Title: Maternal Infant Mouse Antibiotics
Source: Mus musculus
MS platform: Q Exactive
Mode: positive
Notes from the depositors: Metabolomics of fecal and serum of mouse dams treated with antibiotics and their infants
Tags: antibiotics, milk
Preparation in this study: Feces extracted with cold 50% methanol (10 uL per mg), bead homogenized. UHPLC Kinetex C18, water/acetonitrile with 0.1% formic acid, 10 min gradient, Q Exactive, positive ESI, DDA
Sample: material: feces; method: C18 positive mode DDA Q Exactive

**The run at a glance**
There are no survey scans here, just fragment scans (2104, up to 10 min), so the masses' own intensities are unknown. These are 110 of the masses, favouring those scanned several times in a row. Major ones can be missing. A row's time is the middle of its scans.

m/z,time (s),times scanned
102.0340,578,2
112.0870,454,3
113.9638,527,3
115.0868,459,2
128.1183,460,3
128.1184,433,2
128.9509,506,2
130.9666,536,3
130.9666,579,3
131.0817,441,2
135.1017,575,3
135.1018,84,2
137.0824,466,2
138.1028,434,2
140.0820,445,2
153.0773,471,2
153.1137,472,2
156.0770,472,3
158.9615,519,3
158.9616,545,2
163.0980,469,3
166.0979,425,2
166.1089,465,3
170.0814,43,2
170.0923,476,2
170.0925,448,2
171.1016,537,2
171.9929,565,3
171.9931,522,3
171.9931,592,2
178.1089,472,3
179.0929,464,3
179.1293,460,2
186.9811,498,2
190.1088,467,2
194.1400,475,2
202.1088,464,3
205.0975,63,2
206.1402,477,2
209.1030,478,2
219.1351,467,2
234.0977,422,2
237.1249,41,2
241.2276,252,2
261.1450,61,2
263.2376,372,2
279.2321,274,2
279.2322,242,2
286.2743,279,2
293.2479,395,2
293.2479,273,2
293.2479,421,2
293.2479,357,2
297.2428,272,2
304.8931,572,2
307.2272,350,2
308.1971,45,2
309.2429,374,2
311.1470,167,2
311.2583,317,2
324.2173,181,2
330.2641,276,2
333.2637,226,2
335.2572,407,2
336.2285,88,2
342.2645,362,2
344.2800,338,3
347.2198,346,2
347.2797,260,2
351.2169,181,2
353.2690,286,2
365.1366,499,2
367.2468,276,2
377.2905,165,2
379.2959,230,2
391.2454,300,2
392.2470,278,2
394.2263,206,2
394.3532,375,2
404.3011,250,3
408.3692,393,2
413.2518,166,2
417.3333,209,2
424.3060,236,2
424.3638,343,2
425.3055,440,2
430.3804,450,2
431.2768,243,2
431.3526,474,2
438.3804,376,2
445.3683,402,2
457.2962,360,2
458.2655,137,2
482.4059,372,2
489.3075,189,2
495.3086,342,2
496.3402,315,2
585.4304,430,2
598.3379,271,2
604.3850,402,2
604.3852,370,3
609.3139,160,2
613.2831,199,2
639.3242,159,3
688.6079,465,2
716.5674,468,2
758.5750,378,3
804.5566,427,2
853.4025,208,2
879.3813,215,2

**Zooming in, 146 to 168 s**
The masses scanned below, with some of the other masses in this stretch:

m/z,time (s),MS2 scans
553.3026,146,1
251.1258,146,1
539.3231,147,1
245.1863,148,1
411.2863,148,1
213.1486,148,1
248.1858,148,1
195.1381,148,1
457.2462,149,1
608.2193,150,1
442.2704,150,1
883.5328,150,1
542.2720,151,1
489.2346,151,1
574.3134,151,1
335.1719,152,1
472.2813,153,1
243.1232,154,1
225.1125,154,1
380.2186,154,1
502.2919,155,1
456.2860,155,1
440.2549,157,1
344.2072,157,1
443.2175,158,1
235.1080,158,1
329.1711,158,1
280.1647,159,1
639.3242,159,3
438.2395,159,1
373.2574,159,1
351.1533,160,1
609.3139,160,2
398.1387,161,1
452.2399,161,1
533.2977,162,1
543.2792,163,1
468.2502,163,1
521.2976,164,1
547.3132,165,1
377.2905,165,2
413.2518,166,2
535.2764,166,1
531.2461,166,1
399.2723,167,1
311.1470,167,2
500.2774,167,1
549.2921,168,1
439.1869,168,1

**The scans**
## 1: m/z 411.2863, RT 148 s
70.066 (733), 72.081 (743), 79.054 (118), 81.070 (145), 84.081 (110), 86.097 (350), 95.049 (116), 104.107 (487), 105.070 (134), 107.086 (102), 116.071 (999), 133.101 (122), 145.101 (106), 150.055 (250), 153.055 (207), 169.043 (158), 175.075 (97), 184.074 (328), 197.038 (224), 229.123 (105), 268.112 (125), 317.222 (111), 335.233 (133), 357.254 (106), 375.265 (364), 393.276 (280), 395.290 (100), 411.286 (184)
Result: Level 4: C22H38N2O5 | [M+H]+.
Peaks: 411.286 = C22H39N2O5+ (precursor); 393.276 = C22H37N2O4+ (H2O lost); 375.265 = C22H35N2O3+ (2 H2O lost); 357.254 = C22H33N2O2+ (3 H2O lost); 335.233 = C19H31N2O3+ (C3H8O2 lost); 317.222 = C19H29N2O2+; 175.075 = C11H11O2+; 153.055 = C8H9O3+; 150.055 = C8H8NO2+; 145.101 = C11H13+; 133.101 = C10H13+; 116.071 = C5H10NO2+; 107.086 = C8H11+; 105.070 = C8H9+; 104.107 = C5H14NO+; 95.049 = C6H7O+; 86.097 = C5H12N+; 84.081 = C5H10N+; 81.070 = C6H9+; 79.054 = C6H7+; 72.081 = C4H10N+; 70.066 = C4H8N+

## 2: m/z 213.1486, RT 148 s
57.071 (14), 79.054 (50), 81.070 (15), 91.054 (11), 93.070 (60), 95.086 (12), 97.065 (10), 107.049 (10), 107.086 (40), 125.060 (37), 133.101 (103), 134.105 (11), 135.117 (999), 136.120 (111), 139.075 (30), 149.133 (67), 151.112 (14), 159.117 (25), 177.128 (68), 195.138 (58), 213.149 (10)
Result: Ion formula C12H21O3+; adduct and structure open.
Peaks: 213.149 = C12H21O3+ (precursor); 195.138 = C12H19O2+ (H2O lost); 177.128 = C12H17O+ (2 H2O lost); 149.133 = C11H17+ (CH2O2 + H2O lost); 135.117 = C10H15+ (C2H6O3 lost); 133.101 = C10H13+; 93.070 = C7H9+ (C5H12O3 lost); 79.054 = C6H7+ (C6H14O3 lost)

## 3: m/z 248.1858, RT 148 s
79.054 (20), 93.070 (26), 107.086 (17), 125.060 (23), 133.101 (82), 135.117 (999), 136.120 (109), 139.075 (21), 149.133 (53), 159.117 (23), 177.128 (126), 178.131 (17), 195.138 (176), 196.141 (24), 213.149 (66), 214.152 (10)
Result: Ion formula C12H26NO4+; adduct and structure open.
Peaks: 213.149 = C12H21O3+ (H2O + NH3 lost); 195.138 = C12H19O2+ (2 H2O + NH3 lost); 177.128 = C12H17O+; 149.133 = C11H17+; 135.117 = C10H15+; 133.101 = C10H13+

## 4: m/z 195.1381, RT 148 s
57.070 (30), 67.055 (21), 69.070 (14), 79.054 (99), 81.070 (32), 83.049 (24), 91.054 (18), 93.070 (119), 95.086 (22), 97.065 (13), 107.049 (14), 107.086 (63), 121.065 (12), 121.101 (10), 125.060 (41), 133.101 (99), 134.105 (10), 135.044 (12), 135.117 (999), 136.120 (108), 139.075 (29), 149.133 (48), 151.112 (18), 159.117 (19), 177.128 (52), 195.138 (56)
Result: Ion formula C12H19O2+; adduct and structure open.
Peaks: 195.138 = C12H19O2+ (precursor); 177.128 = C12H17O+ (H2O lost); 149.133 = C11H17+ (CH2O2 lost); 135.117 = C10H15+ (C2H4O2 lost); 133.101 = C10H13+ (C2H6O2 lost); 125.060 = C7H9O2+ (C5H10 lost); 107.086 = C8H11+ (C4H8O2 lost); 93.070 = C7H9+ (C5H10O2 lost); 79.054 = C6H7+ (C6H12O2 lost)

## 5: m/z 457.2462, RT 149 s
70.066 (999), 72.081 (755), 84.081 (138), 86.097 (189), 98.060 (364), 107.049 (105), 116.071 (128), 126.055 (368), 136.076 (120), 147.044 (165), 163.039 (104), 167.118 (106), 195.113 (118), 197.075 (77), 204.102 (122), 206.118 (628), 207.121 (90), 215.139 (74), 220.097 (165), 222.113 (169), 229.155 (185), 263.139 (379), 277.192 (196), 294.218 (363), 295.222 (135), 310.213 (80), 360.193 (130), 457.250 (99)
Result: Likely formula C24H32N4O5 ([M+H]+, ion C24H33N4O5+). Class: Polypeptides.
Structure candidates for C24H32N4O5 [M+H]+, most likely first: O=C(O)C(Cc1ccccc1)NC(=O)C1CCCN1C(=O)C1CCCN1C(=O)C1CCCN1 (in silico): 0.22; none of these: 0.78
Peaks: 457.250 = C24H33N4O5+ (precursor); 360.193 = C19H26N3O4+ (C5H7NO lost); 310.213 = C16H28N3O3+ (C8H5NO2 lost); 294.218 = C16H28N3O2+ (C8H5NO3 lost); 277.192 = C16H25N2O2+ (C8H8N2O3 lost); 263.139 = C14H19N2O3+ (C10H14N2O2 lost); 229.155 = C11H21N2O3+; 222.113 = C12H16NO3+; 220.097 = C12H14NO3+; 215.139 = C10H19N2O3+; 206.118 = C12H16NO2+; 204.102 = C12H14NO2+; 195.113 = C10H15N2O2+; 167.118 = C9H15N2O+; 163.039 = C9H7O3+; 147.044 = C9H7O2+; 136.076 = C8H10NO+; 126.055 = C6H8NO2+; 116.071 = C5H10NO2+; 107.049 = C7H7O+; 98.060 = C5H8NO+; 86.097 = C5H12N+; 84.081 = C5H10N+; 72.081 = C4H10N+; 70.066 = C4H8N+

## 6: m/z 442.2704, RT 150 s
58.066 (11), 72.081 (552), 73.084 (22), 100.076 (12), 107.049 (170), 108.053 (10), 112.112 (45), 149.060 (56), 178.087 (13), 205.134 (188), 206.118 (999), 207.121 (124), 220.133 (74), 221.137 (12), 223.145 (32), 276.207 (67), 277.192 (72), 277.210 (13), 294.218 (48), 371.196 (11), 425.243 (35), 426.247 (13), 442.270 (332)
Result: Ion formula C25H36N3O4+; adduct and structure open.
Peaks: 442.270 = C25H36N3O4+ (precursor); 294.218 = C16H28N3O2+ (C9H8O2 lost); 277.192 = C16H25N2O2+ (C9H11NO2 lost); 276.207 = C16H26N3O+ (C9H10O3 lost); 220.133 = C13H18NO2+; 206.118 = C12H16NO2+; 205.134 = C12H17N2O+; 149.060 = C9H9O2+; 112.112 = C7H14N+; 107.049 = C7H7O+; 72.081 = C4H10N+

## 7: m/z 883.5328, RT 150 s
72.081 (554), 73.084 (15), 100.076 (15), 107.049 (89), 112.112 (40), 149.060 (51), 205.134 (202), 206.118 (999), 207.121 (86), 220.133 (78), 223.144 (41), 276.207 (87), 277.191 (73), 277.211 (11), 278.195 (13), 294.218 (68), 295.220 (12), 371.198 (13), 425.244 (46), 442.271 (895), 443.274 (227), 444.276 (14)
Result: Ion formula C50H71N6O8+; adduct and structure open.
Peaks: 442.271 = C25H36N3O4+; 425.244 = C25H33N2O4+; 294.218 = C16H28N3O2+; 277.191 = C16H25N2O2+; 276.207 = C16H26N3O+; 223.144 = C12H19N2O2+; 220.133 = C13H18NO2+; 206.118 = C12H16NO2+; 205.134 = C12H17N2O+; 149.060 = C9H9O2+; 112.112 = C7H14N+; 107.049 = C7H7O+; 72.081 = C4H10N+

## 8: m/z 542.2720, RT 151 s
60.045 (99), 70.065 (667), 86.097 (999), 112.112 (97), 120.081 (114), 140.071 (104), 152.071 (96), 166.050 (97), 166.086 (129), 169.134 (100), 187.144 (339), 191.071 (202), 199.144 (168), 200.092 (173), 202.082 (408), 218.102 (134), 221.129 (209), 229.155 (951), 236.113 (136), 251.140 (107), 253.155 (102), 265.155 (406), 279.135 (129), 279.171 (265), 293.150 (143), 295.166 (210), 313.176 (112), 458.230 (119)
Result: Likely formula C25H39N3O10 ([M+H]+, ion C25H40N3O10+). Class: Carboxylic acids and derivatives.
Structure candidates for C25H39N3O10 [M+H]+, most likely first: CC(C)CC(NC(=O)C(NCC(=O)C(O)C(O)C(O)CO)C(C)O)C(=O)NC(Cc1ccccc1)C(=O)O (in silico): 0.12; CCC(C)C(NC(=O)C(NCC(=O)C(O)C(O)C(O)CO)C(C)O)C(=O)NC(Cc1ccccc1)C(=O)O (in silico): 0.04; none of these: 0.84
Peaks: 458.230 = C24H32N3O6+; 313.176 = C15H25N2O5+; 295.166 = C15H23N2O4+; 293.150 = C15H21N2O4+; 279.171 = C15H23N2O3+; 279.135 = C14H19N2O4+; 265.155 = C14H21N2O3+; 253.155 = C13H21N2O3+; 251.140 = C13H19N2O3+; 236.113 = C9H18NO6+; 229.155 = C11H21N2O3+; 221.129 = C12H17N2O2+; 218.102 = C9H16NO5+; 202.082 = C7H12N3O4+; 200.092 = C9H14NO4+; 199.144 = C10H19N2O2+; 191.071 = C11H11O3+; 187.144 = C9H19N2O2+; 169.134 = C9H17N2O+; 166.086 = C9H12NO2+; 166.050 = C8H8NO3+; 152.071 = C8H10NO2+; 140.071 = C7H10NO2+; 120.081 = C8H10N+; 112.112 = C7H14N+; 86.097 = C5H12N+; 70.065 = C4H8N+; 60.045 = C2H6NO+

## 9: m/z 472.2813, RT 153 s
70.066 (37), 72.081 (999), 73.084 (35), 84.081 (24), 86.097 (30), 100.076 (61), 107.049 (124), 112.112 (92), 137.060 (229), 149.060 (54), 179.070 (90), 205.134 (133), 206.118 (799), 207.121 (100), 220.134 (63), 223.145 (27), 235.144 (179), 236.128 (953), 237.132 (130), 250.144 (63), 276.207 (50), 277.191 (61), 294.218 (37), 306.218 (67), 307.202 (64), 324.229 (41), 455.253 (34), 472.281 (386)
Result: Likely formula C26H37N3O5 ([M+H]+, ion C26H38N3O5+).
Structure candidates for C26H37N3O5 [M+H]+, most likely first: COc1cc(CCC(=O)NCCCN(CCCCN)C(=O)CCc2ccc(O)cc2)ccc1O (in silico): 0.12; COc1cc(CCC(=O)N(CCCCN)CCCNC(=O)CCc2ccc(O)cc2)ccc1O (in silico): 0.05; none of these: 0.83
Peaks: 472.281 = C26H38N3O5+ (precursor); 324.229 = C17H30N3O3+ (C9H8O2 lost); 307.202 = C17H27N2O3+ (C9H11NO2 lost); 306.218 = C17H28N3O2+ (C9H10O3 lost); 277.191 = C16H25N2O2+ (C10H13NO3 lost); 276.207 = C16H26N3O+ (C10H12O4 lost); 250.144 = C14H20NO3+; 236.128 = C13H18NO3+; 235.144 = C13H19N2O2+; 220.134 = C13H18NO2+; 206.118 = C12H16NO2+; 205.134 = C12H17N2O+; 179.070 = C10H11O3+; 149.060 = C9H9O2+; 137.060 = C8H9O2+; 112.112 = C7H14N+; 107.049 = C7H7O+; 100.076 = C5H10NO+; 72.081 = C4H10N+

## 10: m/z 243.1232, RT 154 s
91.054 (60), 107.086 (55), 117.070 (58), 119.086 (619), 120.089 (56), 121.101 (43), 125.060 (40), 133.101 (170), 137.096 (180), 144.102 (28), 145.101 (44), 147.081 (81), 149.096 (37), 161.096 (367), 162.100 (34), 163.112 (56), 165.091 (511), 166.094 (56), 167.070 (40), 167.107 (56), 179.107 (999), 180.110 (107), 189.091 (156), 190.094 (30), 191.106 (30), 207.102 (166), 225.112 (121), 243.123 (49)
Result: Ion formula C12H19O5+; adduct and structure open.
Peaks: 243.123 = C12H19O5+ (precursor); 225.112 = C12H17O4+ (H2O lost); 207.102 = C12H15O3+ (2 H2O lost); 189.091 = C12H13O2+ (3 H2O lost); 179.107 = C11H15O2+ (CH2O2 + H2O lost); 167.107 = C10H15O2+ (C2H4O3 lost); 165.091 = C10H13O2+ (C2H6O3 lost); 163.112 = C11H15O+ (CH4O4 lost); 161.096 = C11H13O+; 147.081 = C10H11O+; 145.101 = C11H13+; 137.096 = C9H13O+ (C3H6O4 lost); 133.101 = C10H13+ (C2H6O5 lost); 125.060 = C7H9O2+ (C5H10O3 lost); 121.101 = C9H13+ (C3H6O5 lost); 119.086 = C9H11+ (C3H8O5 lost); 117.070 = C9H9+; 107.086 = C8H11+ (C4H8O5 lost); 91.054 = C7H7+ (C5H12O5 lost)

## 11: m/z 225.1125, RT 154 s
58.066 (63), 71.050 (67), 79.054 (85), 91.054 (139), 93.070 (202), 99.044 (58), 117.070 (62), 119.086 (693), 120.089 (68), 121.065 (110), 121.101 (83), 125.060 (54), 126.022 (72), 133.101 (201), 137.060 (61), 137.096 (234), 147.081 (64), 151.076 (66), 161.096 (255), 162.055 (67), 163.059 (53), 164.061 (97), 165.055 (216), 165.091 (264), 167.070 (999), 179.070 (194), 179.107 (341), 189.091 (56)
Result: Ion formula C12H17O4+; adduct and structure open.
Peaks: 189.091 = C12H13O2+ (2 H2O lost); 179.107 = C11H15O2+ (CH2O2 lost); 179.070 = C10H11O3+ (C2H6O lost); 167.070 = C9H11O3+ (C3H6O lost); 165.091 = C10H13O2+ (C2H4O2 lost); 165.055 = C9H9O3+ (C3H8O lost); 161.096 = C11H13O+ (CH2O2 + H2O lost); 151.076 = C9H11O2+ (C3H6O2 lost); 147.081 = C10H11O+ (C2H6O3 lost); 137.096 = C9H13O+ (C3H4O3 lost); 137.060 = C8H9O2+ (C4H8O2 lost); 133.101 = C10H13+ (C2H4O4 lost); 125.060 = C7H9O2+ (C5H8O2 lost); 121.101 = C9H13+ (C3H4O4 lost); 121.065 = C8H9O+ (C4H8O3 lost); 119.086 = C9H11+ (C3H6O4 lost); 117.070 = C9H9+ (C3H8O4 lost); 99.044 = C5H7O2+ (C7H10O2 lost); 93.070 = C7H9+ (C5H8O4 lost); 91.054 = C7H7+ (C5H10O4 lost); 79.054 = C6H7+ (C6H10O4 lost); 71.050 = C4H7O+ (C8H10O3 lost)

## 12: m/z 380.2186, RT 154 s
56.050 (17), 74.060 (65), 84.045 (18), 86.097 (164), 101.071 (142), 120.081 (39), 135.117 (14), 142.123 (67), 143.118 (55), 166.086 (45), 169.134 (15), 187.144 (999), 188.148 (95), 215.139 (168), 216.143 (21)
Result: Likely formula C19H29N3O5 ([M+H]+, ion C19H30N3O5+). Class: Polypeptides.
Structure candidates for C19H29N3O5 [M+H]+, most likely first: Thr-Ile-Phe, CCC(C)C(NC(=O)C(N)C(C)O)C(=O)NC(Cc1ccccc1)C(=O)O: 0.44; Thr-Leu-Phe, CC(C)CC(NC(=O)C(N)C(C)O)C(=O)NC(Cc1ccccc1)C(=O)O: 0.07; none of these: 0.49
Peaks: 215.139 = C10H19N2O3+ (C9H11NO2 lost); 187.144 = C9H19N2O2+ (C10H11NO3 lost); 166.086 = C9H12NO2+; 143.118 = C7H15N2O+; 142.123 = C8H16NO+; 101.071 = C4H9N2O+; 86.097 = C5H12N+; 74.060 = C3H8NO+

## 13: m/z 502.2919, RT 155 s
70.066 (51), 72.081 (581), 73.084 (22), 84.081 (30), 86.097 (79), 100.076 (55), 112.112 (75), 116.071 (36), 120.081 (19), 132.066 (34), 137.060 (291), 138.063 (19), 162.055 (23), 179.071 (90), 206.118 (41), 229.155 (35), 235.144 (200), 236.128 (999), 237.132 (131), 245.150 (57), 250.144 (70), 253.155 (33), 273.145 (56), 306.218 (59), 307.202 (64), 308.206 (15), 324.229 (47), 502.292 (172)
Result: Likely formula C27H39N3O6 ([M+H]+, ion C27H40N3O6+). Class: Phenols.
Structure candidates for C27H39N3O6 [M+H]+, most likely first: COc1cc(CCC(=O)NCCCCNCCCNC(=O)CCc2ccc(O)c(OC)c2)ccc1O (in silico): 0.16; COc1ccc(CCC(=O)NCCCCNCCCNC(=O)CCc2ccc(OC)c(O)c2)cc1O (in silico): 0.03; none of these: 0.81
Peaks: 502.292 = C27H40N3O6+ (precursor); 324.229 = C17H30N3O3+ (C10H10O3 lost); 307.202 = C17H27N2O3+ (C10H13NO3 lost); 306.218 = C17H28N3O2+ (C10H12O4 lost); 273.145 = C12H21N2O5+; 250.144 = C14H20NO3+; 245.150 = C11H21N2O4+; 236.128 = C13H18NO3+; 235.144 = C13H19N2O2+; 206.118 = C12H16NO2+; 179.071 = C10H11O3+; 137.060 = C8H9O2+; 112.112 = C7H14N+; 100.076 = C5H10NO+; 86.097 = C5H12N+; 72.081 = C4H10N+; 70.066 = C4H8N+

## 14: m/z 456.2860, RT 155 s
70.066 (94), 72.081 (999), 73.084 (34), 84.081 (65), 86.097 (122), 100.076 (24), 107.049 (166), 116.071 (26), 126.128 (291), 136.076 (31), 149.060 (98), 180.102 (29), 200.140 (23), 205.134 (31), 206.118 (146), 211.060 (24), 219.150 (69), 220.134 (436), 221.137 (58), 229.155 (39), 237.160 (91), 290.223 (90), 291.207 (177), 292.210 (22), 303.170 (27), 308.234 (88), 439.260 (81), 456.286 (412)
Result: Ion formula C26H38N3O4+; adduct and structure open. Class: Phenols.
Peaks: 456.286 = C26H38N3O4+ (precursor); 439.260 = C26H35N2O4+ (NH3 lost); 308.234 = C17H30N3O2+ (C9H8O2 lost); 291.207 = C17H27N2O2+ (C9H11NO2 lost); 290.223 = C17H28N3O+ (C9H10O3 lost); 237.160 = C13H21N2O2+; 220.134 = C13H18NO2+; 219.150 = C13H19N2O+; 206.118 = C12H16NO2+; 149.060 = C9H9O2+; 126.128 = C8H16N+; 107.049 = C7H7O+; 86.097 = C5H12N+; 84.081 = C5H10N+; 72.081 = C4H10N+; 70.066 = C4H8N+

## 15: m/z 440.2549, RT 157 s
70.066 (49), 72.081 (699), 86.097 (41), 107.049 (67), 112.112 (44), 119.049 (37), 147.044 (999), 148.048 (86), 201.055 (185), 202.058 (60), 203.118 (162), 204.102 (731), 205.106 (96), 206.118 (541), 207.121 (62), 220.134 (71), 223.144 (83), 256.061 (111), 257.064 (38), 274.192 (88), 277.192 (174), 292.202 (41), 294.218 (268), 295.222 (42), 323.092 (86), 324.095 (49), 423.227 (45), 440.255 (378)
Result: Likely formula C25H33N3O4 ([M+H]+, ion C25H34N3O4+).
Structure candidates for C25H33N3O4 [M+H]+, most likely first: O=C(C=Cc1ccc(O)cc1)NCCCNCCCCNC(=O)CCc1ccc(O)cc1 (in silico): 0.09; NCCCCN(CCCNC(=O)C=Cc1ccc(O)cc1)C(=O)CCc1ccc(O)cc1 (in silico): 0.03; none of these: 0.88
Peaks: 440.255 = C25H34N3O4+ (precursor); 423.227 = C25H31N2O4+ (NH3 lost); 294.218 = C16H28N3O2+ (C9H6O2 lost); 292.202 = C16H26N3O2+ (C9H8O2 lost); 277.192 = C16H25N2O2+ (C9H9NO2 lost); 274.192 = C16H24N3O+ (C9H10O3 lost); 256.061 = C14H10NO4+ (C11H24N2 lost); 223.144 = C12H19N2O2+; 220.134 = C13H18NO2+; 206.118 = C12H16NO2+; 204.102 = C12H14NO2+; 203.118 = C12H15N2O+; 201.055 = C12H9O3+; 147.044 = C9H7O2+; 112.112 = C7H14N+; 107.049 = C7H7O+; 86.097 = C5H12N+; 72.081 = C4H10N+; 70.066 = C4H8N+

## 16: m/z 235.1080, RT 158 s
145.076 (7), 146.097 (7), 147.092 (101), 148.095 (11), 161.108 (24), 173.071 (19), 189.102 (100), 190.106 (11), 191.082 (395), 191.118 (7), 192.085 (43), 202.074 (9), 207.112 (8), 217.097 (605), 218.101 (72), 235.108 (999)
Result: Ion formula C12H15N2O3+; adduct and structure open.
Peaks: 235.108 = C12H15N2O3+ (precursor); 217.097 = C12H13N2O2+ (H2O lost); 191.082 = C10H11N2O2+ (C2H4O lost); 189.102 = C11H13N2O+ (CH2O2 lost); 147.092 = C9H11N2+ (C3H4O3 lost)

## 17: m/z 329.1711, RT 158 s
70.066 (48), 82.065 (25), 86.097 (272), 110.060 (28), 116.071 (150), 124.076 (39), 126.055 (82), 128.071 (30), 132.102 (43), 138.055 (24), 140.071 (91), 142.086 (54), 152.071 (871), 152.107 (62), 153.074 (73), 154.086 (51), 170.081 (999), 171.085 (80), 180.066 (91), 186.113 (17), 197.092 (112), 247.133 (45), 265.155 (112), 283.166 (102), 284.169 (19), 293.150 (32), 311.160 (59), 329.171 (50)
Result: Ion formula C15H25N2O6+; adduct and structure open. Class: Carboxylic acids and derivatives.
Peaks: 329.171 = C15H25N2O6+ (precursor); 311.160 = C15H23N2O5+ (H2O lost); 283.166 = C14H23N2O4+ (CH2O2 lost); 265.155 = C14H21N2O3+ (CH2O2 + H2O lost); 197.092 = C9H13N2O3+ (C6H12O3 lost); 180.066 = C9H10NO3+ (C6H15NO3 lost); 170.081 = C8H12NO3+ (C7H13NO3 lost); 154.086 = C8H12NO2+ (C7H13NO4 lost); 152.107 = C9H14NO+ (C6H11NO5 lost); 152.071 = C8H10NO2+ (C7H15NO4 lost); 142.086 = C7H12NO2+ (C8H13NO4 lost); 140.071 = C7H10NO2+ (C8H15NO4 lost); 132.102 = C6H14NO2+ (C9H11NO4 lost); 126.055 = C6H8NO2+; 116.071 = C5H10NO2+; 86.097 = C5H12N+; 70.066 = C4H8N+

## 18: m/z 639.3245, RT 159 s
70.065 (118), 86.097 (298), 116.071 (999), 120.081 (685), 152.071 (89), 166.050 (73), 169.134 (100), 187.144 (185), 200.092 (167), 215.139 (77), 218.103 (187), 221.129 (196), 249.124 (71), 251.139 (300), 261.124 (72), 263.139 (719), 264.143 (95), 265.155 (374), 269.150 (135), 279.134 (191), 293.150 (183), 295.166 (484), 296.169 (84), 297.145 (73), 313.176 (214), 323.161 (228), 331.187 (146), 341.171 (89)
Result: Likely formula C30H46N4O11 ([M+H]+, ion C30H47N4O11+). Class: Carboxylic acids and derivatives.
Structure candidates for C30H46N4O11 [M+H]+, most likely first: CC(C)CC(NC(=O)C(NCC(=O)C(O)C(O)C(O)CO)C(C)O)C(=O)NC(Cc1ccccc1)C(=O)N1CCCC1C(=O)O (in silico): 0.18; none of these: 0.82
Peaks: 341.171 = C16H25N2O6+; 331.187 = C15H27N2O6+; 323.161 = C16H23N2O5+; 313.176 = C15H25N2O5+; 297.145 = C14H21N2O5+; 295.166 = C15H23N2O4+; 293.150 = C15H21N2O4+; 279.134 = C14H19N2O4+; 269.150 = C13H21N2O4+; 265.155 = C14H21N2O3+; 263.139 = C14H19N2O3+; 261.124 = C14H17N2O3+; 251.139 = C13H19N2O3+; 249.124 = C13H17N2O3+; 221.129 = C12H17N2O2+; 218.103 = C9H16NO5+; 215.139 = C10H19N2O3+; 200.092 = C9H14NO4+; 187.144 = C9H19N2O2+; 169.134 = C9H17N2O+; 166.050 = C8H8NO3+; 152.071 = C8H10NO2+; 120.081 = C8H10N+; 116.071 = C5H10NO2+; 86.097 = C5H12N+; 70.065 = C4H8N+

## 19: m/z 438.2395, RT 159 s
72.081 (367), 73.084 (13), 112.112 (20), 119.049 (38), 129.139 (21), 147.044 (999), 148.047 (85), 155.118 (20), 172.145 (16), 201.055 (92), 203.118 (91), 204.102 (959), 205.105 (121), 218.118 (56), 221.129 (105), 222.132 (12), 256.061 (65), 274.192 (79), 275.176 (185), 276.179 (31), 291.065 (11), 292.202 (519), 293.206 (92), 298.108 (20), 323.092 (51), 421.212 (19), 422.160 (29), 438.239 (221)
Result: Level 3: C25H31N3O4 | [M+H]+ | Dicoumaroyl Spermidine or isomer | O=C(C=Cc1ccc(O)cc1)NCCCCNCCCNC(=O)C=Cc1ccc(O)cc1. Belongs to Benzenoids / Benzene and substituted derivatives.
Peaks: 438.239 = C25H32N3O4+ (precursor); 421.212 = C25H29N2O4+ (NH3 lost); 292.202 = C16H26N3O2+ (C9H6O2 lost); 275.176 = C16H23N2O2+ (C9H9NO2 lost); 274.192 = C16H24N3O+ (C9H8O3 lost); 221.129 = C12H17N2O2+; 204.102 = C12H14NO2+; 203.118 = C12H15N2O+; 172.145 = C8H18N3O+; 147.044 = C9H7O2+; 129.139 = C7H17N2+; 119.049 = C8H7O+; 72.081 = C4H10N+

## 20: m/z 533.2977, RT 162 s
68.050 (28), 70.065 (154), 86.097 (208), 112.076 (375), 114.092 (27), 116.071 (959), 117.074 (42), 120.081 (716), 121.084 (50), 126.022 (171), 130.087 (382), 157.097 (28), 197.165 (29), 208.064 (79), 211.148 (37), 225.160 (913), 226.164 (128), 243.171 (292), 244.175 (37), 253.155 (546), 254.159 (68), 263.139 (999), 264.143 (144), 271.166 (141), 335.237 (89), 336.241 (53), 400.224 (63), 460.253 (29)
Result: Likely formula C27H40N4O7 ([M+H]+, ion C27H41N4O7+).
Peaks: 400.224 = C22H30N3O4+ (C5H11NO3 lost); 335.237 = C24H31O+ (C3H10N4O6 lost); 271.166 = C13H23N2O4+; 263.139 = C14H19N2O3+; 253.155 = C13H21N2O3+; 243.171 = C12H23N2O3+; 225.160 = C12H21N2O2+; 130.087 = C6H12NO2+; 120.081 = C8H10N+; 116.071 = C5H10NO2+; 112.076 = C6H10NO+; 86.097 = C5H12N+; 70.065 = C4H8N+

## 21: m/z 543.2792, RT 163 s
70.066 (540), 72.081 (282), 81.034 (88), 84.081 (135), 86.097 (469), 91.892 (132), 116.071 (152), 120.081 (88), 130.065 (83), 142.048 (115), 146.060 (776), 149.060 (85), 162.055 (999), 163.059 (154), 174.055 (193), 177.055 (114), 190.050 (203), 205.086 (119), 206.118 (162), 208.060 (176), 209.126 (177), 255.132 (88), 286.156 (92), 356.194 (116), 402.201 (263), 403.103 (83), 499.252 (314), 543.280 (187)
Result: Likely formula C26H40N4O7 ([M+Na]+, ion C26H40N4NaO7+). Another ion of the same compound would help confirm this.
Peaks: 543.280 = C26H40N4NaO7+ (precursor); 499.252 = C24H36N4NaO6+ (C2H4O lost); 402.201 = C19H29N3NaO5+ (C7H11NO2 lost); 356.194 = C18H27N3NaO3+ (C8H13NO4 lost); 286.156 = C16H20N3O2+; 255.132 = C10H20N2NaO4+; 209.126 = C9H18N2NaO2+; 208.060 = C10H10NO4+; 206.118 = C12H16NO2+; 205.086 = C12H13O3+; 190.050 = C10H8NO3+; 177.055 = C10H9O3+; 174.055 = C10H8NO2+; 162.055 = C9H8NO2+; 149.060 = C9H9O2+; 146.060 = C9H8NO+; 142.048 = C4H9NNaO3+; 130.065 = C9H8N+; 120.081 = C8H10N+; 116.071 = C5H10NO2+; 86.097 = C5H12N+; 84.081 = C5H10N+; 81.034 = C5H5O+; 72.081 = C4H10N+; 70.066 = C4H8N+

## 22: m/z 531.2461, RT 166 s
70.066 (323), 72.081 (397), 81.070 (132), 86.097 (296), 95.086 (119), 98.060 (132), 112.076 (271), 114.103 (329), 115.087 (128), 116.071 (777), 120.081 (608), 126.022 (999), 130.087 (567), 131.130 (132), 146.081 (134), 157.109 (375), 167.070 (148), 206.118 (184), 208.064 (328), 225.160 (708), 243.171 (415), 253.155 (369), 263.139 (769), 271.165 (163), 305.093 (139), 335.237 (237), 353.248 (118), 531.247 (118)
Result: Small ions: 157.109 C6H13N4O+, 146.081 C6H12NO3+, 131.130 C5H15N4+, 130.087 C6H12NO2+, 120.081 C8H10N+, 116.071 C5H10NO2+, 115.087 C5H11N2O+, 114.103 C5H12N3+, 112.076 C6H10NO+, 98.060 C5H8NO+, 95.086 C7H11+, 86.097 C5H12N+, 81.070 C6H9+, 72.081 C4H10N+, 70.066 C4H8N+. No confident formula. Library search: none.

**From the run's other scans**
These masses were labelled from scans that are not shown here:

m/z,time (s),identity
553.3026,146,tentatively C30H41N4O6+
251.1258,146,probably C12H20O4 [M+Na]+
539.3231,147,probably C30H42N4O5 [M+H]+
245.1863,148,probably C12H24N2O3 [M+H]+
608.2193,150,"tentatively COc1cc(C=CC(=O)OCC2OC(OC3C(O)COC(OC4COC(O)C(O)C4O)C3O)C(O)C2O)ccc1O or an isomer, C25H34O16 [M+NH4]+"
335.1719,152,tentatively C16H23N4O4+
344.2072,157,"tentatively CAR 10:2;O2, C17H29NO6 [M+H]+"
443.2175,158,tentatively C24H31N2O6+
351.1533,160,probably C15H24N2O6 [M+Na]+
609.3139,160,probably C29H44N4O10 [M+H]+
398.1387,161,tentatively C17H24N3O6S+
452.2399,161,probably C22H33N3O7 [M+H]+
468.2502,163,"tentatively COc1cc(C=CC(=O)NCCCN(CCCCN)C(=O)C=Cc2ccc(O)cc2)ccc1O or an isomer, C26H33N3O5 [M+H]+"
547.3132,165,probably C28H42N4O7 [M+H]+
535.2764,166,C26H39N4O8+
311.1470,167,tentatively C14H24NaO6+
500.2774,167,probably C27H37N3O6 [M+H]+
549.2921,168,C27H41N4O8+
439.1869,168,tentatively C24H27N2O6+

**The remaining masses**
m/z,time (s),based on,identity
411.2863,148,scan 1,probably C22H38N2O5 [M+H]+
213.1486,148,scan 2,C12H21O3+
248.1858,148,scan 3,C12H26NO4+
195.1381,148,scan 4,C12H19O2+
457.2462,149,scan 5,probably C24H32N4O5 [M+H]+
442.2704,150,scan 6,C25H36N3O4+
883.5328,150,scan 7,C50H71N6O8+
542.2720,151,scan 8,probably C25H39N3O10 [M+H]+
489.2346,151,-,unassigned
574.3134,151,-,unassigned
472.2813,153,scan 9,probably C26H37N3O5 [M+H]+
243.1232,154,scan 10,C12H19O5+
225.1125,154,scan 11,C12H17O4+
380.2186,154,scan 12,probably C19H29N3O5 [M+H]+
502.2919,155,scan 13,probably C27H39N3O6 [M+H]+
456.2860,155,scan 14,C26H38N3O4+
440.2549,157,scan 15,probably C25H33N3O4 [M+H]+
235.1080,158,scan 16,C12H15N2O3+
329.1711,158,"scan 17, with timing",probably [M+H]+ of the molecule that gives 351.1533 (C15H24N2O6)
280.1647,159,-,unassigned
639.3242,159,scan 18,probably C30H46N4O11 [M+H]+
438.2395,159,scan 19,"tentatively Dicoumaroyl Spermidine or an isomer, C25H31N3O4 [M+H]+"
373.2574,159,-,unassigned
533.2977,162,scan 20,probably C27H40N4O7 [M+H]+
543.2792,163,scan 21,probably C26H40N4O7 [M+Na]+
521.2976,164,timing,probably [M+H]+ of the molecule that gives 543.2792 (C26H40N4O7)
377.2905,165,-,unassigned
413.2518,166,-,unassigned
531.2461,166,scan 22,unassigned
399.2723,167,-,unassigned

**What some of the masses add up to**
- At 160 s, 2 masses probably come from one molecule, C15H24N2O6: 351.1533 [M+Na]+ and 329.1711 [M+H]+.
- At 163 s, 2 masses probably come from one molecule, C26H40N4O7: 543.2792 [M+Na]+ and 521.2976 [M+H]+.